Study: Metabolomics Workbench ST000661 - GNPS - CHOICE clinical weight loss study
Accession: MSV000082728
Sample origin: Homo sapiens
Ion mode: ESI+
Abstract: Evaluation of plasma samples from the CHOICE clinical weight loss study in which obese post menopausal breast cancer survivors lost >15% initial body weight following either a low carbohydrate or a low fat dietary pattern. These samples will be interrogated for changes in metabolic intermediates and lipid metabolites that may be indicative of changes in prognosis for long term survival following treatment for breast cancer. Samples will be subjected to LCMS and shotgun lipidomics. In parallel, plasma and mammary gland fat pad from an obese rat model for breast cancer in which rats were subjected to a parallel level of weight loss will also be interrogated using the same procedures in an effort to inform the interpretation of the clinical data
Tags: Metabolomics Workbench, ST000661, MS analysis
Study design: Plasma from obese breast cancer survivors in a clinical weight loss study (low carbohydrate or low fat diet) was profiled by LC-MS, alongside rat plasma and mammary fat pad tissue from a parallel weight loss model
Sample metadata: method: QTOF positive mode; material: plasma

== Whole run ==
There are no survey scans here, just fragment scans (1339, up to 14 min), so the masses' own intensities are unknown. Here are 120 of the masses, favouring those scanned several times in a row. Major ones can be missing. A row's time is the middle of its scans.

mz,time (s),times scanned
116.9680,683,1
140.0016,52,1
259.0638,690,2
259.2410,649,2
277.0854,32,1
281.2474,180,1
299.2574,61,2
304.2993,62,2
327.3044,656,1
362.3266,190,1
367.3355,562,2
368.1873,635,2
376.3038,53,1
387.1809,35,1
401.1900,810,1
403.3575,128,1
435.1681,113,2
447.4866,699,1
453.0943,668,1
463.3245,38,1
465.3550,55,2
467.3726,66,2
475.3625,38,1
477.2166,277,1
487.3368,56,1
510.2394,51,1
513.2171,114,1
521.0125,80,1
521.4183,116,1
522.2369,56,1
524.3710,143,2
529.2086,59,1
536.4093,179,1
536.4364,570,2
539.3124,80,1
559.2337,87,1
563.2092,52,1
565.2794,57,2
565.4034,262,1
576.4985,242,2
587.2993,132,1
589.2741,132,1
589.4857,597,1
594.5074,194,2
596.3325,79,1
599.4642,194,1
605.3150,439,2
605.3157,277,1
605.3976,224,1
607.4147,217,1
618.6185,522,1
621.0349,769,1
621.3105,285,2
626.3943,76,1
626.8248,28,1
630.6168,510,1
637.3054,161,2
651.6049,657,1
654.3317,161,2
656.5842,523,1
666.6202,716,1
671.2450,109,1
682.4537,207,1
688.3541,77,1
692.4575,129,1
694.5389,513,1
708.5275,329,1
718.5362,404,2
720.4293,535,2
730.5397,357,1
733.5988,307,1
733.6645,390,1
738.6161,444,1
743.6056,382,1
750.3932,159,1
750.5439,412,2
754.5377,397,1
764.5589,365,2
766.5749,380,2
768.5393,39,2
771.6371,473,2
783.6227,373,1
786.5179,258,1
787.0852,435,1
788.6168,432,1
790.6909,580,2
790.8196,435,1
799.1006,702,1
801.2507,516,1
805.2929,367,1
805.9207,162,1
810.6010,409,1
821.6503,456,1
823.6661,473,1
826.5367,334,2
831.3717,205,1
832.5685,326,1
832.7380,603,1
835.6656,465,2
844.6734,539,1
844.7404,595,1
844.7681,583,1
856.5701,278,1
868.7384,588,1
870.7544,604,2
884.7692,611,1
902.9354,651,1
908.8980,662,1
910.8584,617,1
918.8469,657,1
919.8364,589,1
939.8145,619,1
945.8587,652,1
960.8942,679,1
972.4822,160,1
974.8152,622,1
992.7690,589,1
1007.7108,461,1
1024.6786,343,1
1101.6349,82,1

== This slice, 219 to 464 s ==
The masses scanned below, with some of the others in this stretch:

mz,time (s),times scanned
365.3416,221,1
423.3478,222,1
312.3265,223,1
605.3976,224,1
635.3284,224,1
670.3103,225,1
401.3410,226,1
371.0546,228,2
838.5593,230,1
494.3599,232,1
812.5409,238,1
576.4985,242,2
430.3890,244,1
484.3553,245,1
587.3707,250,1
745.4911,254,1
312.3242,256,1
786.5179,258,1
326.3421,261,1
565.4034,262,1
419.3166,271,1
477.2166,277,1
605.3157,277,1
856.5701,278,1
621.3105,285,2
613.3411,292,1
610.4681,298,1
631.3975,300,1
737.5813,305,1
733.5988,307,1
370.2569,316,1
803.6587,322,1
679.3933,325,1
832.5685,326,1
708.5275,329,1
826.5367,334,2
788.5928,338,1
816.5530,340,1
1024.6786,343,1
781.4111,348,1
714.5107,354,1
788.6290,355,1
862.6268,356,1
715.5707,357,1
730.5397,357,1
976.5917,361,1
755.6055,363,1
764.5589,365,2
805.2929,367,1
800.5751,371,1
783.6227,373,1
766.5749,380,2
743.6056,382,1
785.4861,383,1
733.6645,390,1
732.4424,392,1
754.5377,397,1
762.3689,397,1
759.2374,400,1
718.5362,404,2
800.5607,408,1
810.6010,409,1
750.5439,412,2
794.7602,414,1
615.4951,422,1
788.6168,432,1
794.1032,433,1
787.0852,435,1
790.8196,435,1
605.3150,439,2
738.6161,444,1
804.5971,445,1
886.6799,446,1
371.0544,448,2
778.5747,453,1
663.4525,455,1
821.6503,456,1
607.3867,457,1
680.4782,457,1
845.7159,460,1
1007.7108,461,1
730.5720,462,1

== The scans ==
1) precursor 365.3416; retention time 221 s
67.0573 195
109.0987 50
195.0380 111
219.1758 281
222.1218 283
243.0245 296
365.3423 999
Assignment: Best ion formula, uncertain: C24H45O2+. Another ion of the same compound would help confirm this.

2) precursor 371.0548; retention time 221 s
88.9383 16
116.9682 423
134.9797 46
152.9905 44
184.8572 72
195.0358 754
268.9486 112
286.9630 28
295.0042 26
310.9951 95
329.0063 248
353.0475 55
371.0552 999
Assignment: Likely metal adduct ion. (p = 0.78)

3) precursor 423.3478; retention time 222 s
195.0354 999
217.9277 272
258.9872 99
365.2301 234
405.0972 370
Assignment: Best ion formula, uncertain: C26H47O4+. This scan alone may not settle the call.

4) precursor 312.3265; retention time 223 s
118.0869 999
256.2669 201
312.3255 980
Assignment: Best ion formula, uncertain: C20H42NO+. This scan alone may not settle the call. Much of the strong signal is not assigned to this ion.

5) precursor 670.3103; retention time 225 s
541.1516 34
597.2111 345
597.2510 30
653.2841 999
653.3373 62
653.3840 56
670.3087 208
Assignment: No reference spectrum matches. Ranked ion formulas (unconfirmed): C38H44N3O8+, score 0.35; C35H45FN3O9+, score 0.10. Precursor loses NH3 to 653.2841.

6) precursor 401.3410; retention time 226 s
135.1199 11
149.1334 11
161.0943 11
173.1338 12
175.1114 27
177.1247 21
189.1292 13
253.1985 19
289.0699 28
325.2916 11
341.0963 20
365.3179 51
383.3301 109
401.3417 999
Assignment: The ion is C27H45O2+.

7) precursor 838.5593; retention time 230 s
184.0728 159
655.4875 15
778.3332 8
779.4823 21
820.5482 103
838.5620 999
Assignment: C46H81NO10P+; most likely C46H80NO10P as [M+H]+. No structure assigned. (p = 0.79).
Peak assignments:
  838.5620: C46H81NO10P+ (precursor)
  820.5482: C46H79NO9P+ (loss of H2O)
  779.4823: C43H72O10P+ (loss of C3H9N)
  655.4875: C41H68O4P+ (loss of C5H13NO6)
  184.0728: C5H15NO4P+

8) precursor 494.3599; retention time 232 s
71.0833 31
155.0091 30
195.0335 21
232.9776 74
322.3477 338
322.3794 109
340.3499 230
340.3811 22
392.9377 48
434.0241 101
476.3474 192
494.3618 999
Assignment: The ion is C25H53NO6P+. This scan alone may not settle the call.

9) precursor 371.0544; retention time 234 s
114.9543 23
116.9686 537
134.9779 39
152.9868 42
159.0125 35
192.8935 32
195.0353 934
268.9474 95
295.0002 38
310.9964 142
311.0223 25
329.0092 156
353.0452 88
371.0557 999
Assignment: Likely metal adduct ion. (p = 0.78)

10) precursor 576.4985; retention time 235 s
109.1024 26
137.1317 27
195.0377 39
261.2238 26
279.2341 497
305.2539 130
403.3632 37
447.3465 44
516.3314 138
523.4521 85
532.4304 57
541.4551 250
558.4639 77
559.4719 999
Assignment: Best ion formula, uncertain: C36H66NO4+. This scan alone may not settle the call.

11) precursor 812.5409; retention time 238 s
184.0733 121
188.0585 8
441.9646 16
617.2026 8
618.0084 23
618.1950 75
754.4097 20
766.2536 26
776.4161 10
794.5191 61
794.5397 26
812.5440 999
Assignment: The ion is C44H79NO10P+.

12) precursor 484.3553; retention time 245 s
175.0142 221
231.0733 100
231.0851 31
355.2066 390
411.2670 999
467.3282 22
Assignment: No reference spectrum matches. Ranked ion formulas (unconfirmed): C26H50N3O3S+, score 0.23.

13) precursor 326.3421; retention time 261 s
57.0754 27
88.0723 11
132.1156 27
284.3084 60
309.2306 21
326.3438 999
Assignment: Best ion formula, uncertain: C21H44NO+.

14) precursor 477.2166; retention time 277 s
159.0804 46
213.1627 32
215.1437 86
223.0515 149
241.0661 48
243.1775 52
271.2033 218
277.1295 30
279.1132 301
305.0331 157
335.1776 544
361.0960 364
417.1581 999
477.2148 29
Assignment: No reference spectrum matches. Ranked ion formulas (unconfirmed): C23H33N4O5S+, score 0.08.

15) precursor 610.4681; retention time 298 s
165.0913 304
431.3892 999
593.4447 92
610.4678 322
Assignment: [M+NH4]+ of C35H60O7; a weak lead is Cc1c(C)c2c(c(C)c1OC1OC(CO)C(O)C(O)C1O)CCC(C)(CCCC(C)CCCC(C)CCCC(C)C)O2 or something close to it. (p = 0.68). Likely class: Prenol lipids.
Peak assignments:
  610.4678: C35H64NO7+ (precursor)
  593.4447: C35H61O7+ (loss of NH3)
  431.3892: C29H51O2+ (loss of C6H13NO5)
  165.0913: C10H13O2+

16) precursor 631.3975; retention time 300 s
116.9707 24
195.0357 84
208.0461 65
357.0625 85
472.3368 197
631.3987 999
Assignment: Appears at about the same time as scan 15, and the two masses fit one molecule, C35H60O7, as [M+NH4]+ there and [M+K]+ here. That would make the ion C35H60KO7+.

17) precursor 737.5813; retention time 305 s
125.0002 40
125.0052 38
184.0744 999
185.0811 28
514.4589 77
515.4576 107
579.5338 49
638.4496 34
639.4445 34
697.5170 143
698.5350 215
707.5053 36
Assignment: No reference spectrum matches. Ranked ion formulas (unconfirmed): C39H82N2O8P+, score 0.12.

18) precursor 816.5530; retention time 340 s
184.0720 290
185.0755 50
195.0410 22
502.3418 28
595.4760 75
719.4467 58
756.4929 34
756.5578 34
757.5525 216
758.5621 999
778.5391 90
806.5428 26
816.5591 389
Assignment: Best ion formula, uncertain: C47H79NO8P+. (p = 0.65).
Peak assignments:
  816.5591: C47H79NO8P+ (precursor)
  778.5391: C44H77NO8P+ (loss of C3H2)
  758.5621: C46H79O6P+•
  757.5525: C46H78O6P+ (loss of CHNO2)

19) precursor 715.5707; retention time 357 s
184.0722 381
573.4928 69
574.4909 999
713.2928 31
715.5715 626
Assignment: Best ion formula, uncertain: C40H80N2O6P+.

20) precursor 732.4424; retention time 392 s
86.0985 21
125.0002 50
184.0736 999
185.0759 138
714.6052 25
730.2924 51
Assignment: Best ion formula, uncertain: C37H67NO11P+. (p = 0.65).
Peak assignments:
  184.0736: C5H15NO4P+
  125.0002: C2H6O4P+

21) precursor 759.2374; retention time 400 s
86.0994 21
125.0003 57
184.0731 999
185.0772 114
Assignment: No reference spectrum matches. Ranked ion formulas (unconfirmed): C34H44KN2O15+, score 0.09.

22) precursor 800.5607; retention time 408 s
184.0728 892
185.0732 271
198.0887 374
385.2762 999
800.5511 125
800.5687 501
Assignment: A weak lead: PE O-40:6, C45H80NO7P, [M+Na]+. Another ion of the same compound would help confirm this. (p = 0.54)

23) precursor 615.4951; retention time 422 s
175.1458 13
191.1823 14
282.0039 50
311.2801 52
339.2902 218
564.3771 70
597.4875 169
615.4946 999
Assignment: Best ion formula, uncertain: C37H68NaO5+.
Peak assignments:
  615.4946: C37H68NaO5+ (precursor)
  597.4875: C37H66NaO4+ (loss of H2O)
  339.2902: C21H39O3+

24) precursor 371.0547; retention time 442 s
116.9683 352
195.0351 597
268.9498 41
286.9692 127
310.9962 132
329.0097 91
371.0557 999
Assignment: Likely metal adduct ion. (p = 0.78)

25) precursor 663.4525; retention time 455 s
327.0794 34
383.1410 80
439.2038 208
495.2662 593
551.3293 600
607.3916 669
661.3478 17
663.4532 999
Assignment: Neutral formula C42H63O4P ([M+H]+); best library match Tris(2,4-di-tert-butylphenyl)phosphate, SMILES CC(C)(C)c1ccc(OP(=O)(Oc2ccc(C(C)(C)C)cc2C(C)(C)C)Oc2ccc(C(C)(C)C)cc2C(C)(C)C)c(C(C)(C)C)c1.
Peak assignments:
  663.4532: C42H64O4P+ (precursor)
  607.3916: C38H56O4P+ (loss of C4H8)
  551.3293: C34H48O4P+ (loss of C8H16)
  495.2662: C30H40O4P+ (loss of C12H24)
  439.2038: C26H32O4P+
  383.1410: C22H24O4P+

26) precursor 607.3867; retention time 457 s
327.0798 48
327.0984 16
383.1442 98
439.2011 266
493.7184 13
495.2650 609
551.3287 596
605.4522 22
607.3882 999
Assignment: C38H56O4P+; most likely C38H55O4P as [M+H]+. No structure assigned. (p = 0.86).
Peak assignments:
  607.3882: C38H56O4P+ (precursor)
  551.3287: C34H48O4P+ (loss of C4H8)
  495.2650: C30H40O4P+ (loss of C8H16)
Possible structures for C38H55O4P [M+H]+ (probability):
  CC(C)(C)c1ccc(OP(=O)(Oc2ccc(C(C)(C)C)cc2C(C)(C)C)Oc2ccc(C(C)(C)C)cc2C(C)(C)C)cc1 (in silico) 0.16
  (2-tert-butylphenyl) bis(2,4-ditert-butylphenyl) phosphate, CC(C)(C)c1ccc(OP(=O)(Oc2ccccc2C(C)(C)C)Oc2ccc(C(C)(C)C)cc2C(C)(C)C)c(C(C)(C)C)c1 0.04
  something else 0.80

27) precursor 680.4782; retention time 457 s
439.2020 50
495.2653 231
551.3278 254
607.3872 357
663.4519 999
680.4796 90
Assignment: Appears at about the same time as scan 25, and together they fit one molecule, C42H63O4P, as [M+H]+ there and [M+NH4]+ here. [M+NH4]+ of C42H63O4P, probably Tris(2,4-di-tert-butylphenyl)phosphate, CC(C)(C)c1ccc(OP(=O)(Oc2ccc(C(C)(C)C)cc2C(C)(C)C)Oc2ccc(C(C)(C)C)cc2C(C)(C)C)c(C(C)(C)C)c1. (p = 0.73).
Peak assignments:
  680.4796: C42H67NO4P+ (precursor)
  663.4519: C42H64O4P+ (loss of NH3)
  551.3278: C34H48O4P+ (loss of C8H19N)
  495.2653: C30H40O4P+ (loss of C12H27N)
  439.2020: C26H32O4P+
Possible structures for C42H63O4P [M+NH4]+ (probability):
  Tris(2,4-di-tert-butylphenyl)phosphate, CC(C)(C)c1ccc(OP(=O)(Oc2ccc(C(C)(C)C)cc2C(C)(C)C)Oc2ccc(C(C)(C)C)cc2C(C)(C)C)c(C(C)(C)C)c1 0.73
  tris(3,5-ditert-butylphenyl) phosphate, CC(C)(C)c1cc(OP(=O)(Oc2cc(C(C)(C)C)cc(C(C)(C)C)c2)Oc2cc(C(C)(C)C)cc(C(C)(C)C)c2)cc(C(C)(C)C)c1 0.04
  something else 0.23

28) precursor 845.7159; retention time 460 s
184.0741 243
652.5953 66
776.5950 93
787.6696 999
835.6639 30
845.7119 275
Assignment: Best ion formula, uncertain: C48H97N2O9+. Another ion of the same compound would help confirm this. (p = 0.52).
Peak assignments:
  845.7119: C48H97N2O9+ (precursor)
  787.6696: C46H91O9+ (loss of C2H6N2)

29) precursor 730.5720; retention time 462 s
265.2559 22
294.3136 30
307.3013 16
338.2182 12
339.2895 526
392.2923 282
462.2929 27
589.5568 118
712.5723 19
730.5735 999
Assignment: A weak lead: PE O-36:2, C41H80NO7P, [M+H]+. (p = 0.55).
Peak assignments:
  730.5735: C41H81NO7P+ (precursor)
  589.5568: C39H73O3+ (loss of C2H8NO4P)
  392.2923: C20H43NO4P+
  339.2895: C21H39O3+

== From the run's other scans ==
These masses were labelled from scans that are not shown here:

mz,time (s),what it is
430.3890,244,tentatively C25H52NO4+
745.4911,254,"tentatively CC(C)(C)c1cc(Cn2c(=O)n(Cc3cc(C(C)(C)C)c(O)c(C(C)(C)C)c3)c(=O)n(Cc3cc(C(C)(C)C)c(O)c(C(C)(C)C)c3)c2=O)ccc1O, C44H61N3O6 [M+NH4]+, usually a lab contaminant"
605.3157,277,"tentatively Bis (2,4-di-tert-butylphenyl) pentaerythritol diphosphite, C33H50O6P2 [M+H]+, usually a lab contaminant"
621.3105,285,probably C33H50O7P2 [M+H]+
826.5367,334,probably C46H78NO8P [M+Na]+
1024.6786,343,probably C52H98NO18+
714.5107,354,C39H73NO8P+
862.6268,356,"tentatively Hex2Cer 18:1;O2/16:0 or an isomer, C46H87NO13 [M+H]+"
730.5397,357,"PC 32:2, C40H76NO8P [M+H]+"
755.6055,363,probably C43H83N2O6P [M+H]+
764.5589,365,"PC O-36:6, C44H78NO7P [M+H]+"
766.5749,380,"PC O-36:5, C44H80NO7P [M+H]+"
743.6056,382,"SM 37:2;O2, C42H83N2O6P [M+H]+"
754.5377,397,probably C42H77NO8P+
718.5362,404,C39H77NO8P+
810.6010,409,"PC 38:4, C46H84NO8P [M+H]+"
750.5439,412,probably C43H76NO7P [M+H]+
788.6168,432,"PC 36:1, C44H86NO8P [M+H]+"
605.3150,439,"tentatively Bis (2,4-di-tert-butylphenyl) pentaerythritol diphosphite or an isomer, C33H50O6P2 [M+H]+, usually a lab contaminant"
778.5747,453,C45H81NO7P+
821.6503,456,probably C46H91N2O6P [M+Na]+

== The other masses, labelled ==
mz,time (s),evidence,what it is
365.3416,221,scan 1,tentatively C24H45O2+
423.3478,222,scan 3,tentatively C26H47O4+
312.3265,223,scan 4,tentatively C20H42NO+ (the spectrum may be mixed)
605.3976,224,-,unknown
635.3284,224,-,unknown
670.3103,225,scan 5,unknown
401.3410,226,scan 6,probably C27H45O2+
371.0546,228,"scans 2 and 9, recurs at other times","probably a metal adduct ion (perhaps background, or a peak's tail)"
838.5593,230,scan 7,probably C46H80NO10P [M+H]+
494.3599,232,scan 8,probably C25H53NO6P+
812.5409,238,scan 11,probably C44H79NO10P+
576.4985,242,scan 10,tentatively C36H66NO4+
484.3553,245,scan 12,unknown
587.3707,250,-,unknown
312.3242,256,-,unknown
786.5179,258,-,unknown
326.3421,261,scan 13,tentatively C21H44NO+
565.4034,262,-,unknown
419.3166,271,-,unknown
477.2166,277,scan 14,unknown
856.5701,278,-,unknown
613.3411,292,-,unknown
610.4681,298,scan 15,"tentatively Cc1c(C)c2c(c(C)c1OC1OC(CO)C(O)C(O)C1O)CCC(C)(CCCC(C)CCCC(C)CCCC(C)C)O2 or an isomer, C35H60O7 [M+NH4]+"
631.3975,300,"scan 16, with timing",probably [M+K]+ of the molecule that gives 610.4681 (C35H60O7)
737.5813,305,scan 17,unknown
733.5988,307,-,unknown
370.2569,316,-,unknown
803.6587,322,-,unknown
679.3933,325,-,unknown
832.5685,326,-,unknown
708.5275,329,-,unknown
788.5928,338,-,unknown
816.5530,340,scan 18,tentatively C47H79NO8P+
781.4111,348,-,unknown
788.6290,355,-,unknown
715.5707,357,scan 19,tentatively C40H80N2O6P+
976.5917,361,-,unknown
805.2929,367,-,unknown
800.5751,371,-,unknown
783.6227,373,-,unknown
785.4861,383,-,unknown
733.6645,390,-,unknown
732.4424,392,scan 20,tentatively C37H67NO11P+
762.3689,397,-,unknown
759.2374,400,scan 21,unknown
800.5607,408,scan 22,"tentatively PE O-40:6, C45H80NO7P [M+Na]+"
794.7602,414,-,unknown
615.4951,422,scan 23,tentatively C37H68NaO5+
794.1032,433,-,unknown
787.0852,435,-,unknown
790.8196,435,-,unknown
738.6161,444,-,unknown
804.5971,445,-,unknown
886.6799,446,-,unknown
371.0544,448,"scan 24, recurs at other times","probably a metal adduct ion (perhaps background, or a peak's tail)"
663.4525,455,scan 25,"putatively Tris(2,4-di-tert-butylphenyl)phosphate, C42H63O4P [M+H]+, usually a lab contaminant"
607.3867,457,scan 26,probably C38H55O4P [M+H]+
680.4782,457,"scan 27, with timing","probably [M+NH4]+ of the molecule that gives 663.4525 (putatively Tris(2,4-di-tert-butylphenyl)phosphate), usually a lab contaminant"
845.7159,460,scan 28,tentatively C48H97N2O9+
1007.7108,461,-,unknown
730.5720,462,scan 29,"tentatively PE O-36:2, C41H80NO7P [M+H]+"

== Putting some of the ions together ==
- At 298 s, 2 masses probably come from one molecule, tentatively Cc1c(C)c2c(c(C)c1OC1OC(CO)C(O)C(O)C1O)CCC(C)(CCCC(C)CCCC(C)CCCC(C)C)O2 or an isomer (C35H60O7): 610.4681 [M+NH4]+ and 631.3975 [M+K]+.
- At 455 s, 2 masses probably come from one molecule, putatively Tris(2,4-di-tert-butylphenyl)phosphate (C42H63O4P), usually a lab contaminant: 663.4525 [M+H]+ and 680.4782 [M+NH4]+.